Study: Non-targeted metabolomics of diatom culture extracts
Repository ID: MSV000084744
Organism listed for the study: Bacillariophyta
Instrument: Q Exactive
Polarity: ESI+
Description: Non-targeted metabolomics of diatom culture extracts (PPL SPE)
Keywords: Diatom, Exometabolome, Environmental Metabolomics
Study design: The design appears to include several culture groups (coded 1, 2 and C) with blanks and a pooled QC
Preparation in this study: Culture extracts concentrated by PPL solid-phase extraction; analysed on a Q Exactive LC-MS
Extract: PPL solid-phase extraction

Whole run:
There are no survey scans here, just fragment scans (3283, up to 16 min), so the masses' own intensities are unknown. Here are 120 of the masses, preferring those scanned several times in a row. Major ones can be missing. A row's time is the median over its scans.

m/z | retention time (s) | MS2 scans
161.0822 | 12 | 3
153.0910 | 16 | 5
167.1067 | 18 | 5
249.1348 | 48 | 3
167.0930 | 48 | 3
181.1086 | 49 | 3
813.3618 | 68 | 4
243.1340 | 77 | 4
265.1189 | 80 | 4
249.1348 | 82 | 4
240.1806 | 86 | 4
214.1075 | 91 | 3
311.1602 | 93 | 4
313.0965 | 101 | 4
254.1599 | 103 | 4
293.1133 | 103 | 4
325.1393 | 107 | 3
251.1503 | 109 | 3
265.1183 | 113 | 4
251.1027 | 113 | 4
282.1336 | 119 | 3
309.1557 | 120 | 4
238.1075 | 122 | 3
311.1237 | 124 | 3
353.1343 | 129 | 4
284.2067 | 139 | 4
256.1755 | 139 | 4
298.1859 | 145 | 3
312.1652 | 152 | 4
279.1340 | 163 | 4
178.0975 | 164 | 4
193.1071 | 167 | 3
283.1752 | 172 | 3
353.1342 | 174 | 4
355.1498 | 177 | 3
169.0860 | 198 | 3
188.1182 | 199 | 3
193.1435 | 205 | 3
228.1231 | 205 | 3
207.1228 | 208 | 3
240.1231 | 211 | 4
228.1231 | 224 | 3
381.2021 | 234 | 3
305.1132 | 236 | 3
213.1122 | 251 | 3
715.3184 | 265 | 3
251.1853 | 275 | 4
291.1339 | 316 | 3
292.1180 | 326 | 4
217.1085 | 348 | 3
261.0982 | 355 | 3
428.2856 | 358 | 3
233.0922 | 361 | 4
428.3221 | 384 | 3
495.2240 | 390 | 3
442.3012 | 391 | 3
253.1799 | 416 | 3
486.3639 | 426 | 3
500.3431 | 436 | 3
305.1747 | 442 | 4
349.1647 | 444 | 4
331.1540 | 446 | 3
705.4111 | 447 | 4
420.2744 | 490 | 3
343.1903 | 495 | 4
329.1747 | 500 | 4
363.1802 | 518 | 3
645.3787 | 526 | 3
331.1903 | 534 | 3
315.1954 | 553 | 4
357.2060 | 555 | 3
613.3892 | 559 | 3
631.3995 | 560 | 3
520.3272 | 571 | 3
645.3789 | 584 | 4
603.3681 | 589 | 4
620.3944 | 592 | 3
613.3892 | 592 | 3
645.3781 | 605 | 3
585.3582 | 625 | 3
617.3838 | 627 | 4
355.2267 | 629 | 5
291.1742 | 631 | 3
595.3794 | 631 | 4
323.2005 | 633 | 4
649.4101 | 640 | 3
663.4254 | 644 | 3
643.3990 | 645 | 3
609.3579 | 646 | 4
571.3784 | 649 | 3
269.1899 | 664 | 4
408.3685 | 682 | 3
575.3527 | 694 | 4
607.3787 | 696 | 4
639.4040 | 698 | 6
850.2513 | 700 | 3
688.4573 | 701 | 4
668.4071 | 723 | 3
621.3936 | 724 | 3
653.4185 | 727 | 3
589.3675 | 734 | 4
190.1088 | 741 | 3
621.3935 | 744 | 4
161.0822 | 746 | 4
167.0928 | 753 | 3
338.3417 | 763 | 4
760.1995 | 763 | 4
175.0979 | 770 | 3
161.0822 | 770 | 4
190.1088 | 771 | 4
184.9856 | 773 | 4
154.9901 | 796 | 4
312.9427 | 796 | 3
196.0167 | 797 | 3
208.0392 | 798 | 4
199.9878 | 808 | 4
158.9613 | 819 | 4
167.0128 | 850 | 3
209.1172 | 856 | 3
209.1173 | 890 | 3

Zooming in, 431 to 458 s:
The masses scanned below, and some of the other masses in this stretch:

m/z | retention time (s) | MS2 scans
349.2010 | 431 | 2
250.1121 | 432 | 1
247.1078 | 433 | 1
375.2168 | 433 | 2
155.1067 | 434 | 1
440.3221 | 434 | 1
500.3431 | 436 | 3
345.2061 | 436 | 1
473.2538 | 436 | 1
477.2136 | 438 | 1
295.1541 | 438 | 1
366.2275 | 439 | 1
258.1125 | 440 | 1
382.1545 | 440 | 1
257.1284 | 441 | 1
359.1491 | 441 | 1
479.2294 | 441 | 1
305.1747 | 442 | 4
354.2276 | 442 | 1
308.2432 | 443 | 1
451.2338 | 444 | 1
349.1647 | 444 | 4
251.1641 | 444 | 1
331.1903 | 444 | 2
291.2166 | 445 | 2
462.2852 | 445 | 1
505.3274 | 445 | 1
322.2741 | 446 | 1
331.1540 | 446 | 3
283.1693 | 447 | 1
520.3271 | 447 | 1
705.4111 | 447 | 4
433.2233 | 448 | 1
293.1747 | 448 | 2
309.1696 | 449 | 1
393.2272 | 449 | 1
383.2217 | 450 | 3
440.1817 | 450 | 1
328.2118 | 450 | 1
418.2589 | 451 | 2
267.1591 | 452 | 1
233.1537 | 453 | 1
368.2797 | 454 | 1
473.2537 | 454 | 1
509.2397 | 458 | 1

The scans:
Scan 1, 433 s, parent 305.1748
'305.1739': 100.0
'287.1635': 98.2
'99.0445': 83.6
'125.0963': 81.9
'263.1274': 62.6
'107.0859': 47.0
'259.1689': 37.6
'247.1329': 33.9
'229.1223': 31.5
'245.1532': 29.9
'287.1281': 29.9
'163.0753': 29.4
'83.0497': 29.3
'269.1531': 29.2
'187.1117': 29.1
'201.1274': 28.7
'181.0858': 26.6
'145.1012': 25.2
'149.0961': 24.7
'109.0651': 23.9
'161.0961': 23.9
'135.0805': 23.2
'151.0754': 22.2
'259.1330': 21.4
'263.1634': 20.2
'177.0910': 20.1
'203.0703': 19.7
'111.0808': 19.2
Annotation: Composition C18H25O4+; not identified further.
Fragment ions:
m/z 305.1739 C18H25O4+ (precursor)
m/z 287.1635 C18H23O3+
m/z 269.1531 C18H21O2+
m/z 263.1274 C15H19O4+
m/z 259.1689 C17H23O2+
m/z 259.1330 C16H19O3+
m/z 247.1329 C15H19O3+
m/z 245.1532 C16H21O2+
m/z 229.1223 C15H17O2+
m/z 203.0703 C12H11O3+
m/z 201.1274 C14H17O+
m/z 187.1117 C13H15O+
m/z 181.0858 C10H13O3+
m/z 177.0910 C11H13O2+
m/z 163.0753 C10H11O2+
m/z 161.0961 C11H13O+
m/z 151.0754 C9H11O2+
m/z 125.0963 C8H13O+
m/z 111.0808 C7H11O+
m/z 109.0651 C7H9O+
m/z 107.0859 C8H11+
m/z 99.0445 C5H7O2+
m/z 83.0497 C5H7O+

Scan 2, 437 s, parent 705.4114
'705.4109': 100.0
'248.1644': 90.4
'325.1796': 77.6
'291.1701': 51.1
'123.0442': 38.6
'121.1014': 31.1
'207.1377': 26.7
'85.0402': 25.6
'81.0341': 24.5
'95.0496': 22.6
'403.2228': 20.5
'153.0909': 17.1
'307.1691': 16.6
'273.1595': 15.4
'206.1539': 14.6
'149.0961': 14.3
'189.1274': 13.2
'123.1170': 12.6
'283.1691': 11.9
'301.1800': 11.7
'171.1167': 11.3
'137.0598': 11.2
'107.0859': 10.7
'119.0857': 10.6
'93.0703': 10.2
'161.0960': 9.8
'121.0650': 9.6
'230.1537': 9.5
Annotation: Small ions: 171.1167 C13H15+, 137.0598 C8H9O2+, 123.1170 C9H15+, 123.0442 C7H7O2+, 121.0650 C8H9O+, 119.0857 C9H11+, 107.0859 C8H11+, 95.0496 C6H7O+, 93.0703 C7H9+, 85.0402 C3H5N2O+. Ranked ion formulas (unconfirmed): C41H57N2O8+ 0.22. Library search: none.

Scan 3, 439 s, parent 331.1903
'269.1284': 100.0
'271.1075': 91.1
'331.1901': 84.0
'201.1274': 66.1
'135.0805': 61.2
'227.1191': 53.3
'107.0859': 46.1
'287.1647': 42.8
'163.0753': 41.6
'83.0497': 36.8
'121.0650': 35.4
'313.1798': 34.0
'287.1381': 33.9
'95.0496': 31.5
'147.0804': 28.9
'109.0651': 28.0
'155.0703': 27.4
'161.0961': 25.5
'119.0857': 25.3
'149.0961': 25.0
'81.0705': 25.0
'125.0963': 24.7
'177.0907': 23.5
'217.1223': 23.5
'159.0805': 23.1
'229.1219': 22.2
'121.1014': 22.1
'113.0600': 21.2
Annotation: Composition C20H27O4+; not identified further.
Fragment ions:
m/z 331.1901 C20H27O4+ (precursor)
m/z 313.1798 C20H25O3+
m/z 287.1647 C18H23O3+
m/z 229.1219 C15H17O2+
m/z 217.1223 C14H17O2+
m/z 201.1274 C14H17O+
m/z 177.0907 C11H13O2+
m/z 163.0753 C10H11O2+
m/z 161.0961 C11H13O+
m/z 159.0805 C11H11O+
m/z 155.0703 C8H11O3+
m/z 147.0804 C10H11O+
m/z 125.0963 C8H13O+
m/z 121.0650 C8H9O+
m/z 119.0857 C9H11+
m/z 113.0600 C6H9O2+
m/z 109.0651 C7H9O+
m/z 107.0859 C8H11+
m/z 95.0496 C6H7O+
m/z 83.0497 C5H7O+
m/z 81.0705 C6H9+

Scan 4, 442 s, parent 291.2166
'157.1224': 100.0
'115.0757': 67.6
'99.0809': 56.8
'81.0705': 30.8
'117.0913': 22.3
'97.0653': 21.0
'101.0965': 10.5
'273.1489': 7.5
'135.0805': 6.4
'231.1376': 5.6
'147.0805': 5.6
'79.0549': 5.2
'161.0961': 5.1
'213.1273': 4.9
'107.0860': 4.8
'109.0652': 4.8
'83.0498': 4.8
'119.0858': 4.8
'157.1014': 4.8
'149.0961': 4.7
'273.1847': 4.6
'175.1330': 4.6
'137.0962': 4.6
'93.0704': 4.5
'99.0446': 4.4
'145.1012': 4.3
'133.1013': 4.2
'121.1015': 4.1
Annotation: Ion C15H31O5+, likely [M+H]+ of C15H30O5; structure open.
Fragment ions:
m/z 175.1330 C9H19O3+
m/z 157.1224 C9H17O2+
m/z 157.1014 C12H13+
m/z 147.0805 C10H11O+
m/z 137.0962 C9H13O+
m/z 119.0858 C9H11+
m/z 117.0913 C6H13O2+
m/z 115.0757 C6H11O2+
m/z 109.0652 C7H9O+
m/z 107.0860 C8H11+
m/z 101.0965 C6H13O+
m/z 99.0809 C6H11O+
m/z 99.0446 C5H7O2+
m/z 97.0653 C6H9O+
m/z 93.0704 C7H9+
m/z 83.0498 C5H7O+
m/z 81.0705 C6H9+
m/z 79.0549 C6H7+

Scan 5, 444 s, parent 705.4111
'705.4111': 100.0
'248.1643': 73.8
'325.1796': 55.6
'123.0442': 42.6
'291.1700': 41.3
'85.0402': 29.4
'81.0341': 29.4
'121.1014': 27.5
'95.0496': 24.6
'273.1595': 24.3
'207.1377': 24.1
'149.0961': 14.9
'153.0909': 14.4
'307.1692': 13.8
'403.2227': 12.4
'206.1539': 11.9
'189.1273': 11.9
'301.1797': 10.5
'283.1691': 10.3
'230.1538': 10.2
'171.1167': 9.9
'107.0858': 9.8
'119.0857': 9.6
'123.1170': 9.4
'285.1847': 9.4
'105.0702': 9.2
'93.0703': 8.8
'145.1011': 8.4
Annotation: Small ions: 171.1167 C13H15+, 123.1170 C9H15+, 123.0442 C7H7O2+, 119.0857 C9H11+, 107.0858 C8H11+, 105.0702 C8H9+, 95.0496 C6H7O+, 93.0703 C7H9+, 85.0402 C3H5N2O+, 81.0341 C5H5O+. Ranked ion formulas (unconfirmed): C41H57N2O8+ 0.20. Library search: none.

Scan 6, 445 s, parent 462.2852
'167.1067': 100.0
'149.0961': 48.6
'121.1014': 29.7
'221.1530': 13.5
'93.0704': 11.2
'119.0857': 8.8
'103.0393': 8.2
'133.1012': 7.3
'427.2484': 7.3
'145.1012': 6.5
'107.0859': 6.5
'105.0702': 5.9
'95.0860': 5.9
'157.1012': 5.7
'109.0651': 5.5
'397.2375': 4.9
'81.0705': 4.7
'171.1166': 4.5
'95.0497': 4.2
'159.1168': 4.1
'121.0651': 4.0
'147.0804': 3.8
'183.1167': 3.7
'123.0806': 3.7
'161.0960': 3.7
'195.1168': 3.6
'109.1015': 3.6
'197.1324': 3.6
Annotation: Ion C26H40NO6+, likely [M+NH4]+ of C26H36O6; structure open.
Fragment ions:
m/z 427.2484 C26H35O5+
m/z 397.2375 C25H33O4+
m/z 221.1530 C14H21O2+
m/z 171.1166 C13H15+
m/z 167.1067 C10H15O2+
m/z 159.1168 C12H15+
m/z 157.1012 C12H13+
m/z 119.0857 C9H11+
m/z 109.0651 C7H9O+
m/z 107.0859 C8H11+
m/z 105.0702 C8H9+
m/z 103.0393 C4H7O3+
m/z 95.0860 C7H11+
m/z 95.0497 C6H7O+
m/z 93.0704 C7H9+
m/z 81.0705 C6H9+

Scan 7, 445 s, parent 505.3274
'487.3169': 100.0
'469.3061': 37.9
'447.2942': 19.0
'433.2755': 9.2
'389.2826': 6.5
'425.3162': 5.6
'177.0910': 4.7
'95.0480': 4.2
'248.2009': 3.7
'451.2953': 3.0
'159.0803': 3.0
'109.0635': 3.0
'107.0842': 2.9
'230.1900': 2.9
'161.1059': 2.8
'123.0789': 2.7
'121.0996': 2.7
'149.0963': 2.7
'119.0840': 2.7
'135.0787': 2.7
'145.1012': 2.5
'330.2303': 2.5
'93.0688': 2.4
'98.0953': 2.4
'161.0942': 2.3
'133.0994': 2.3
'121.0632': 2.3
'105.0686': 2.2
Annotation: Ion C28H45N2O6+, likely [M+H]+ of C28H44N2O6; structure open.
Fragment ions:
m/z 487.3169 C28H43N2O5+
m/z 469.3061 C28H41N2O4+
m/z 425.3162 C27H41N2O2+
m/z 177.0910 C11H13O2+

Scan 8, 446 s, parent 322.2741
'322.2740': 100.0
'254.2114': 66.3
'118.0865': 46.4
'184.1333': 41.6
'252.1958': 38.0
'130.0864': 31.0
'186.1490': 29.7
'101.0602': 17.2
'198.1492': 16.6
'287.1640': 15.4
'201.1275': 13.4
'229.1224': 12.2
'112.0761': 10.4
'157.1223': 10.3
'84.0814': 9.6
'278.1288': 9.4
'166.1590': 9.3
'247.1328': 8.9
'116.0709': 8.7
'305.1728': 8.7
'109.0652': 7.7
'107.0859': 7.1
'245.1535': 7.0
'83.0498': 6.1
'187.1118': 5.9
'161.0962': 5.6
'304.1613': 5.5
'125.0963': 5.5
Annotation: Composition C20H36NO2+; not identified further.
Fragment ions:
m/z 322.2740 C20H36NO2+ (precursor)
m/z 254.2114 C15H28NO2+
m/z 252.1958 C15H26NO2+
m/z 198.1492 C11H20NO2+
m/z 186.1490 C10H20NO2+
m/z 184.1333 C10H18NO2+
m/z 166.1590 C11H20N+
m/z 161.0962 C11H13O+
m/z 157.1223 C9H17O2+
m/z 130.0864 C6H12NO2+
m/z 125.0963 C8H13O+
m/z 118.0865 C5H12NO2+
m/z 116.0709 C5H10NO2+
m/z 112.0761 C6H10NO+
m/z 109.0652 C7H9O+
m/z 107.0859 C8H11+
m/z 101.0602 C5H9O2+
m/z 84.0814 C5H10N+
m/z 83.0498 C5H7O+

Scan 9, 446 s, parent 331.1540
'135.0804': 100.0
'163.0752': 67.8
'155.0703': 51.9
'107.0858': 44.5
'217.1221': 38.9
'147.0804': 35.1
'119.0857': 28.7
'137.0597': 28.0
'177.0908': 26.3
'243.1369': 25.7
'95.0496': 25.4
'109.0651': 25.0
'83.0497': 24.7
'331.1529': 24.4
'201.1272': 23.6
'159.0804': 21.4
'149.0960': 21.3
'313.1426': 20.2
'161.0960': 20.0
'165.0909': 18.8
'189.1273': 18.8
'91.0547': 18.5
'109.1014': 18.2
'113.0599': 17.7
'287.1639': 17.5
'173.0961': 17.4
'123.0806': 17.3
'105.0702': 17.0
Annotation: Composition C19H23O5+; not identified further.
Fragment ions:
m/z 331.1529 C19H23O5+ (precursor)
m/z 287.1639 C18H23O3+
m/z 217.1221 C14H17O2+
m/z 201.1272 C14H17O+
m/z 189.1273 C13H17O+
m/z 177.0908 C11H13O2+
m/z 173.0961 C12H13O+
m/z 165.0909 C10H13O2+
m/z 163.0752 C10H11O2+
m/z 161.0960 C11H13O+
m/z 159.0804 C11H11O+
m/z 155.0703 C8H11O3+
m/z 147.0804 C10H11O+
m/z 137.0597 C8H9O2+
m/z 119.0857 C9H11+
m/z 113.0599 C6H9O2+
m/z 109.1014 C8H13+
m/z 109.0651 C7H9O+
m/z 107.0858 C8H11+
m/z 105.0702 C8H9+
m/z 95.0496 C6H7O+
m/z 91.0547 C7H7+
m/z 83.0497 C5H7O+

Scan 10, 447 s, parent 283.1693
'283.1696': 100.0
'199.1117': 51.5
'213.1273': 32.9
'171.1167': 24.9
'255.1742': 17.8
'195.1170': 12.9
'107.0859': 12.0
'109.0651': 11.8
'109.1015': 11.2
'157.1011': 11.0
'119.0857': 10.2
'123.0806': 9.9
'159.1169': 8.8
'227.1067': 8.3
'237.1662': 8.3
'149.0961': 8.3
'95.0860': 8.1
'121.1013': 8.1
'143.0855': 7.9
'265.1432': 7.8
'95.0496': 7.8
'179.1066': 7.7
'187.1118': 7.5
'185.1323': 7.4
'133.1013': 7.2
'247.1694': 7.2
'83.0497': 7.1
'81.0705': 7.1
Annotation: Composition C19H23O2+; not identified further.
Fragment ions:
m/z 283.1696 C19H23O2+ (precursor)
m/z 255.1742 C18H23O+
m/z 227.1067 C15H15O2+
m/z 213.1273 C15H17O+
m/z 199.1117 C14H15O+
m/z 195.1170 C15H15+
m/z 187.1118 C13H15O+
m/z 185.1323 C14H17+
m/z 179.1066 C11H15O2+
m/z 171.1167 C13H15+
m/z 159.1169 C12H15+
m/z 157.1011 C12H13+
m/z 143.0855 C11H11+
m/z 119.0857 C9H11+
m/z 109.1015 C8H13+
m/z 109.0651 C7H9O+
m/z 107.0859 C8H11+
m/z 95.0860 C7H11+
m/z 95.0496 C6H7O+
m/z 83.0497 C5H7O+
m/z 81.0705 C6H9+

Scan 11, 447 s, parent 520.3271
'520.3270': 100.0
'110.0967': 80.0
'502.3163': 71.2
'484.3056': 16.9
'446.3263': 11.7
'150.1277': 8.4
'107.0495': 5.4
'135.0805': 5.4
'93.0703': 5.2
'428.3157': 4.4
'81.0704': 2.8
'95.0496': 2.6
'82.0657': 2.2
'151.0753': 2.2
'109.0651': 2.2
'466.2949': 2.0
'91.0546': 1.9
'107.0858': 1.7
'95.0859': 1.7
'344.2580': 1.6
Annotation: Composition C29H46NO7+; not identified further.
Fragment ions:
m/z 520.3270 C29H46NO7+ (precursor)
m/z 502.3163 C29H44NO6+
m/z 484.3056 C29H42NO5+
m/z 446.3263 C27H44NO4+
m/z 428.3157 C27H42NO3+
m/z 150.1277 C10H16N+
m/z 110.0967 C7H12N+
m/z 107.0495 C7H7O+
m/z 93.0703 C7H9+

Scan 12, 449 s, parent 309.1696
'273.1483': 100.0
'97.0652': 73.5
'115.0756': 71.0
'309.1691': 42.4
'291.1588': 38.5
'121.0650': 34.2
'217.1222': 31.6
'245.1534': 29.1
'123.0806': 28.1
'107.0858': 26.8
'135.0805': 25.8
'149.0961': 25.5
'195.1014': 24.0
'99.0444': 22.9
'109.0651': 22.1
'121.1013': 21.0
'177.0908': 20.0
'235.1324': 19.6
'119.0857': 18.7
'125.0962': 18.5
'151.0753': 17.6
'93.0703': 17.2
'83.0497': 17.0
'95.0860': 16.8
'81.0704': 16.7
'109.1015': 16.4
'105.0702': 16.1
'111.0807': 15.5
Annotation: Composition C17H25O5+; not identified further.
Fragment ions:
m/z 309.1691 C17H25O5+ (precursor)
m/z 291.1588 C17H23O4+
m/z 273.1483 C17H21O3+
m/z 245.1534 C16H21O2+
m/z 235.1324 C14H19O3+
m/z 217.1222 C14H17O2+
m/z 195.1014 C11H15O3+
m/z 177.0908 C11H13O2+
m/z 151.0753 C9H11O2+
m/z 125.0962 C8H13O+
m/z 121.0650 C8H9O+
m/z 119.0857 C9H11+
m/z 115.0756 C6H11O2+
m/z 111.0807 C7H11O+
m/z 109.1015 C8H13+
m/z 109.0651 C7H9O+
m/z 107.0858 C8H11+
m/z 105.0702 C8H9+
m/z 99.0444 C5H7O2+
m/z 97.0652 C6H9O+
m/z 95.0860 C7H11+
m/z 93.0703 C7H9+
m/z 83.0497 C5H7O+
m/z 81.0704 C6H9+

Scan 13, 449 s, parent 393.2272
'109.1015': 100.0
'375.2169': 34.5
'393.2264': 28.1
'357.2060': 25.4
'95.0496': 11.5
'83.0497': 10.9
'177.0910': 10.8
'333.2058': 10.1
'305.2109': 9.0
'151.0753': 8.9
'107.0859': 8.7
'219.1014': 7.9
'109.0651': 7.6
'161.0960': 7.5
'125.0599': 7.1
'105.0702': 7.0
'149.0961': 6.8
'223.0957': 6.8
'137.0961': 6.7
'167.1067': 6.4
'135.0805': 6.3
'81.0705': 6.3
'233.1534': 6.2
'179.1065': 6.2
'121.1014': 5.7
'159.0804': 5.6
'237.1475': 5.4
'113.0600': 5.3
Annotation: Composition C22H33O6+; not identified further.
Fragment ions:
m/z 393.2264 C22H33O6+ (precursor)
m/z 375.2169 C22H31O5+
m/z 357.2060 C22H29O4+
m/z 333.2058 C20H29O4+
m/z 305.2109 C19H29O3+
m/z 233.1534 C15H21O2+
m/z 223.0957 C12H15O4+
m/z 219.1014 C13H15O3+
m/z 179.1065 C11H15O2+
m/z 177.0910 C11H13O2+
m/z 167.1067 C10H15O2+
m/z 161.0960 C11H13O+
m/z 159.0804 C11H11O+
m/z 151.0753 C9H11O2+
m/z 137.0961 C9H13O+
m/z 125.0599 C7H9O2+
m/z 113.0600 C6H9O2+
m/z 109.1015 C8H13+
m/z 109.0651 C7H9O+
m/z 107.0859 C8H11+
m/z 105.0702 C8H9+
m/z 95.0496 C6H7O+
m/z 83.0497 C5H7O+
m/z 81.0705 C6H9+

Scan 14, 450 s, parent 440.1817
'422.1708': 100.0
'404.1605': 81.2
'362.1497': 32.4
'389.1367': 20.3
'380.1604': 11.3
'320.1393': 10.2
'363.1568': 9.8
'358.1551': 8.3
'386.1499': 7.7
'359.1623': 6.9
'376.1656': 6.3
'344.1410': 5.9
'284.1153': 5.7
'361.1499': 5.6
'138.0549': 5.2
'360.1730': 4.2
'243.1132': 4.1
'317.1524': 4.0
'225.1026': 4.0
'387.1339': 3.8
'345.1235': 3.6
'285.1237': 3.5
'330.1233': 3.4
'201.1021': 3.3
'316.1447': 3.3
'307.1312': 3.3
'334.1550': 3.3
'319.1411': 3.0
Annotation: Ion C23H26N3O6+, likely [M+H]+ of C23H25N3O6; structure open. Class: Tetrapyrroles and derivatives.
Fragment ions:
m/z 422.1708 C23H24N3O5+
m/z 404.1605 C23H22N3O4+
m/z 389.1367 C22H19N3O4+•
m/z 386.1499 C23H20N3O3+
m/z 380.1604 C21H22N3O4+
m/z 376.1656 C22H22N3O3+
m/z 362.1497 C21H20N3O3+
m/z 358.1551 C22H20N3O2+
m/z 320.1393 C19H18N3O2+
m/z 243.1132 C14H15N2O2+
m/z 138.0549 C7H8NO2+

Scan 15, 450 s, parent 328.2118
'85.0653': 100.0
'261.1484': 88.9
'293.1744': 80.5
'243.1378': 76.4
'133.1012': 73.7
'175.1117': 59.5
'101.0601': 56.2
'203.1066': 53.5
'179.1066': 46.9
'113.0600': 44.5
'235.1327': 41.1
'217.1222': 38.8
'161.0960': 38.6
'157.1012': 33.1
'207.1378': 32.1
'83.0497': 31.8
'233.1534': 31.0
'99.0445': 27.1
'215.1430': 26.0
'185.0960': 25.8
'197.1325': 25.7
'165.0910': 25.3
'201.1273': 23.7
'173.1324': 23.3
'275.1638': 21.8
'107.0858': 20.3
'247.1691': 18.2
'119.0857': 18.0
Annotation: Ion C17H30NO5+, likely [M+NH4]+ of C17H26O5; structure open.
Fragment ions:
m/z 293.1744 C17H25O4+
m/z 275.1638 C17H23O3+
m/z 261.1484 C16H21O3+
m/z 247.1691 C16H23O2+
m/z 243.1378 C16H19O2+
m/z 235.1327 C14H19O3+
m/z 233.1534 C15H21O2+
m/z 217.1222 C14H17O2+
m/z 215.1430 C15H19O+
m/z 207.1378 C13H19O2+
m/z 201.1273 C14H17O+
m/z 197.1325 C15H17+
m/z 179.1066 C11H15O2+
m/z 175.1117 C12H15O+
m/z 173.1324 C13H17+
m/z 165.0910 C10H13O2+
m/z 161.0960 C11H13O+
m/z 157.1012 C12H13+
m/z 119.0857 C9H11+
m/z 113.0600 C6H9O2+
m/z 107.0858 C8H11+
m/z 101.0601 C5H9O2+
m/z 99.0445 C5H7O2+
m/z 85.0653 C5H9O+
m/z 83.0497 C5H7O+

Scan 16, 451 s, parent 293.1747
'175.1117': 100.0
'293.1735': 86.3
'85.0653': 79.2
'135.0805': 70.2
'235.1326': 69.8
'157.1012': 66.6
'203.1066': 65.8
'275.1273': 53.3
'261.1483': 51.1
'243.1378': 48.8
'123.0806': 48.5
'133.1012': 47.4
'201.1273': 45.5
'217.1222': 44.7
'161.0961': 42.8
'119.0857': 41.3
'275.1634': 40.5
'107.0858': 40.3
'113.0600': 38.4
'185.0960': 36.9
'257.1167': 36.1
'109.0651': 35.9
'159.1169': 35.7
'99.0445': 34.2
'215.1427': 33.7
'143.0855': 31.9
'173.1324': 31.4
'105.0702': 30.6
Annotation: Appears at about the same time as scan 15, and together they fit one molecule, C17H26O5, as [M+NH4]+ there and [M+H-H2O]+ here. The ion is then C17H25O4+.
Fragment ions:
m/z 293.1735 C17H25O4+ (precursor)
m/z 261.1483 C16H21O3+
m/z 243.1378 C16H19O2+
m/z 235.1326 C14H19O3+
m/z 217.1222 C14H17O2+
m/z 215.1427 C15H19O+
m/z 203.1066 C13H15O2+
m/z 201.1273 C14H17O+
m/z 175.1117 C12H15O+
m/z 173.1324 C13H17+
m/z 161.0961 C11H13O+
m/z 159.1169 C12H15+
m/z 157.1012 C12H13+
m/z 143.0855 C11H11+
m/z 119.0857 C9H11+
m/z 113.0600 C6H9O2+
m/z 109.0651 C7H9O+
m/z 107.0858 C8H11+
m/z 105.0702 C8H9+
m/z 99.0445 C5H7O2+
m/z 85.0653 C5H9O+

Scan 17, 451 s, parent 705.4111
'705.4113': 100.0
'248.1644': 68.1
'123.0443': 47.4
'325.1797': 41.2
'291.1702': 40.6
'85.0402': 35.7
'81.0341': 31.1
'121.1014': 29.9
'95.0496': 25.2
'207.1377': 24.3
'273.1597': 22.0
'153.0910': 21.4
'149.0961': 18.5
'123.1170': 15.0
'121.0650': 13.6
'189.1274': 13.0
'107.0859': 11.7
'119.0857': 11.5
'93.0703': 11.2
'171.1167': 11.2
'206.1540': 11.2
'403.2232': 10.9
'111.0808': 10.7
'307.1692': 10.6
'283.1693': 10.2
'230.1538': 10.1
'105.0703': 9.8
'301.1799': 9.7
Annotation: Small ions: 171.1167 C13H15+, 123.1170 C9H15+, 123.0443 C7H7O2+, 121.0650 C8H9O+, 119.0857 C9H11+, 111.0808 C7H11O+, 107.0859 C8H11+, 105.0703 C8H9+, 95.0496 C6H7O+, 93.0703 C7H9+, 85.0402 C3H5N2O+. Ranked ion formulas (unconfirmed): C41H57N2O8+ 0.26. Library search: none.

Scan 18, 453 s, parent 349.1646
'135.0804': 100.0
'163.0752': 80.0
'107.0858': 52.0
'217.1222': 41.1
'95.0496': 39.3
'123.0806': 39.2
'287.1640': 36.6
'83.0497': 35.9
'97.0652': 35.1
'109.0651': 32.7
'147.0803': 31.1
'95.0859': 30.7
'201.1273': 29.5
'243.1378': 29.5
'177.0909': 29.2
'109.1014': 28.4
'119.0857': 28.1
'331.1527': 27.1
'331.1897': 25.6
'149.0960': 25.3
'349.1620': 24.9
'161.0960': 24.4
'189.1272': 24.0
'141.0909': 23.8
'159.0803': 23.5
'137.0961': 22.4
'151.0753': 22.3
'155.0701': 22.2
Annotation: Ion C19H25O6+, likely [M+H]+ of C19H24O6; structure open.
Fragment ions:
m/z 349.1620 C19H25O6+ (precursor)
m/z 287.1640 C18H23O3+
m/z 243.1378 C16H19O2+
m/z 217.1222 C14H17O2+
m/z 201.1273 C14H17O+
m/z 189.1272 C13H17O+
m/z 177.0909 C11H13O2+
m/z 163.0752 C10H11O2+
m/z 161.0960 C11H13O+
m/z 159.0803 C11H11O+
m/z 155.0701 C8H11O3+
m/z 151.0753 C9H11O2+
m/z 147.0803 C10H11O+
m/z 141.0909 C8H13O2+
m/z 137.0961 C9H13O+
m/z 119.0857 C9H11+
m/z 109.1014 C8H13+
m/z 109.0651 C7H9O+
m/z 107.0858 C8H11+
m/z 97.0652 C6H9O+
m/z 95.0859 C7H11+
m/z 95.0496 C6H7O+
m/z 83.0497 C5H7O+

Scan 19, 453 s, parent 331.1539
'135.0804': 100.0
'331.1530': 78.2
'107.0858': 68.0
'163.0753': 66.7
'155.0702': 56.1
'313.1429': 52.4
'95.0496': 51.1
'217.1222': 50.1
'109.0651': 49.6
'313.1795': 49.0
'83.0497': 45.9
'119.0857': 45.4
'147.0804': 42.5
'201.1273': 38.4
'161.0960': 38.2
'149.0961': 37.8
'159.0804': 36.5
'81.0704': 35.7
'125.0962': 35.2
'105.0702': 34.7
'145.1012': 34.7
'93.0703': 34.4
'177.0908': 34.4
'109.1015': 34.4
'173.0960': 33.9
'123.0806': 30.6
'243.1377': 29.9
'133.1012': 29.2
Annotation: Appears at about the same time as scan 18, and the two masses fit one molecule, C19H24O6, as [M+H]+ there and [M+H-H2O]+ here. That would make the ion C19H23O5+.
Fragment ions:
m/z 331.1530 C19H23O5+ (precursor)
m/z 313.1429 C19H21O4+
m/z 243.1377 C16H19O2+
m/z 217.1222 C14H17O2+
m/z 201.1273 C14H17O+
m/z 177.0908 C11H13O2+
m/z 173.0960 C12H13O+
m/z 163.0753 C10H11O2+
m/z 161.0960 C11H13O+
m/z 159.0804 C11H11O+
m/z 155.0702 C8H11O3+
m/z 147.0804 C10H11O+
m/z 125.0962 C8H13O+
m/z 119.0857 C9H11+
m/z 109.1015 C8H13+
m/z 109.0651 C7H9O+
m/z 107.0858 C8H11+
m/z 105.0702 C8H9+
m/z 95.0496 C6H7O+
m/z 93.0703 C7H9+
m/z 83.0497 C5H7O+
m/z 81.0704 C6H9+

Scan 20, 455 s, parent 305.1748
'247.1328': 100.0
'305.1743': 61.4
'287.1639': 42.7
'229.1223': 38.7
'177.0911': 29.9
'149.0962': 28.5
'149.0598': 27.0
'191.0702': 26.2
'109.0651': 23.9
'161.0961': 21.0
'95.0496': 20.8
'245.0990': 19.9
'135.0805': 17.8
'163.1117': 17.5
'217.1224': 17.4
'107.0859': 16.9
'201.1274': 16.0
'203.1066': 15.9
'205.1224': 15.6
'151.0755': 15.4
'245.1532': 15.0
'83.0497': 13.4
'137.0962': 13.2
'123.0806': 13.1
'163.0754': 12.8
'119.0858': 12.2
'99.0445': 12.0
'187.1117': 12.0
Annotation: Composition C18H25O4+; not identified further.
Fragment ions:
m/z 305.1743 C18H25O4+ (precursor)
m/z 287.1639 C18H23O3+
m/z 247.1328 C15H19O3+
m/z 245.1532 C16H21O2+
m/z 229.1223 C15H17O2+
m/z 217.1224 C14H17O2+
m/z 205.1224 C13H17O2+
m/z 203.1066 C13H15O2+
m/z 201.1274 C14H17O+
m/z 191.0702 C11H11O3+
m/z 187.1117 C13H15O+
m/z 177.0911 C11H13O2+
m/z 163.1117 C11H15O+
m/z 163.0754 C10H11O2+
m/z 161.0961 C11H13O+
m/z 151.0755 C9H11O2+
m/z 149.0598 C9H9O2+
m/z 137.0962 C9H13O+
m/z 119.0858 C9H11+
m/z 109.0651 C7H9O+
m/z 107.0859 C8H11+
m/z 99.0445 C5H7O2+
m/z 95.0496 C6H7O+
m/z 83.0497 C5H7O+

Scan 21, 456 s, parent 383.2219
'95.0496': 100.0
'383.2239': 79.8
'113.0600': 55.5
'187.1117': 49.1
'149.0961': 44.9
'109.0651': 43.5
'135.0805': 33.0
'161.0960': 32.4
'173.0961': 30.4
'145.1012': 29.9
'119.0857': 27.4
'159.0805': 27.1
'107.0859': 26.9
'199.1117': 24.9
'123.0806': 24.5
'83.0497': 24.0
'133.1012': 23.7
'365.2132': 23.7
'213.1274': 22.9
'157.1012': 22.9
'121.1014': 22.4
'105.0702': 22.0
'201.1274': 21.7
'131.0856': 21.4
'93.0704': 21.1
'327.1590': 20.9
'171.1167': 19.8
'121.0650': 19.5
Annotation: Composition C24H31O4+; not identified further.
Fragment ions:
m/z 383.2239 C24H31O4+ (precursor)
m/z 327.1590 C20H23O4+
m/z 213.1274 C15H17O+
m/z 201.1274 C14H17O+
m/z 199.1117 C14H15O+
m/z 187.1117 C13H15O+
m/z 173.0961 C12H13O+
m/z 171.1167 C13H15+
m/z 161.0960 C11H13O+
m/z 159.0805 C11H11O+
m/z 157.1012 C12H13+
m/z 131.0856 C10H11+
m/z 121.0650 C8H9O+
m/z 119.0857 C9H11+
m/z 113.0600 C6H9O2+
m/z 109.0651 C7H9O+
m/z 107.0859 C8H11+
m/z 105.0702 C8H9+
m/z 95.0496 C6H7O+
m/z 93.0704 C7H9+
m/z 83.0497 C5H7O+

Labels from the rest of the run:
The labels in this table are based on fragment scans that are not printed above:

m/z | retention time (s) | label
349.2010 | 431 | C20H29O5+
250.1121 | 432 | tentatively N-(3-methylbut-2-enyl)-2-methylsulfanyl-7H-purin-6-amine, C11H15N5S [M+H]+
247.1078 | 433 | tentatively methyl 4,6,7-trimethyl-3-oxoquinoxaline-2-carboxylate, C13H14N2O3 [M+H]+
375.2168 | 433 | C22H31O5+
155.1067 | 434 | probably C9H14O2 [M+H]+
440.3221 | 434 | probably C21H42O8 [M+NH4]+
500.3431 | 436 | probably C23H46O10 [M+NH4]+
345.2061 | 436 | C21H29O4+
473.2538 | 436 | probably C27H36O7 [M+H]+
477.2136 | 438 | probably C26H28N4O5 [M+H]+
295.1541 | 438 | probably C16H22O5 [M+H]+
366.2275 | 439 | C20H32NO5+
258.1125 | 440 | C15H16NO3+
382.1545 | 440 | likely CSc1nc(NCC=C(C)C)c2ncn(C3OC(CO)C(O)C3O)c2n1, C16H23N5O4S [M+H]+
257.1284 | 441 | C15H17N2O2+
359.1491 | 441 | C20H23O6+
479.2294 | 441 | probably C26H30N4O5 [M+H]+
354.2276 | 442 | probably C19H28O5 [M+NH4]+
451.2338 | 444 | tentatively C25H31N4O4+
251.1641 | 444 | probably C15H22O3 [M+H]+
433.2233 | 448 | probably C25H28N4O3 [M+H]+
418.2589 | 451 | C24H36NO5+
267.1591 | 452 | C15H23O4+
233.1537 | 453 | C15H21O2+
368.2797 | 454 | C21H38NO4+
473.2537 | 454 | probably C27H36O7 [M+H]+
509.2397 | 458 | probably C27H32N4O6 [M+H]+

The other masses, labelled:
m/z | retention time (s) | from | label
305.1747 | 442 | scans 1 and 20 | C18H25O4+
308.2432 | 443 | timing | probably [M+NH4]+ of the molecule that gives 291.2166 (C15H30O5)
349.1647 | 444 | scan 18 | probably C19H24O6 [M+H]+
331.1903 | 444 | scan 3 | C20H27O4+
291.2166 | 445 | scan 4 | probably C15H30O5 [M+H]+
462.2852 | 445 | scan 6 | probably C26H36O6 [M+NH4]+
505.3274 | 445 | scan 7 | probably C28H44N2O6 [M+H]+
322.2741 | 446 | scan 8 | C20H36NO2+
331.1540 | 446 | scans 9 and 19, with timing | probably [M+H-H2O]+ of the molecule that gives 349.1647 (C19H24O6)
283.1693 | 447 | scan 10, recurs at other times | C19H23O2+ (perhaps background, or a peak's tail)
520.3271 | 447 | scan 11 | C29H46NO7+
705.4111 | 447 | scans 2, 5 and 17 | unlabelled
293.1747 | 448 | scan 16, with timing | probably [M+H-H2O]+ of the molecule that gives 328.2118 (C17H26O5)
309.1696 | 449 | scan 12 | C17H25O5+
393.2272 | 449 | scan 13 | C22H33O6+
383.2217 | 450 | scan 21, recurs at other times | C24H31O4+ (perhaps background, or a peak's tail)
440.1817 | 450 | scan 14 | probably C23H25N3O6 [M+H]+
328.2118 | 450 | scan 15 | probably C17H26O5 [M+NH4]+

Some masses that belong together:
- At 444 s, 2 masses probably come from one molecule, C19H24O6: 349.1647 [M+H]+ and 331.1540 [M+H-H2O]+.
- At 445 s, 2 masses probably come from one molecule, C15H30O5: 291.2166 [M+H]+ and 308.2432 [M+NH4]+.
- At 450 s, 2 masses probably come from one molecule, C17H26O5: 328.2118 [M+NH4]+ and 293.1747 [M+H-H2O]+.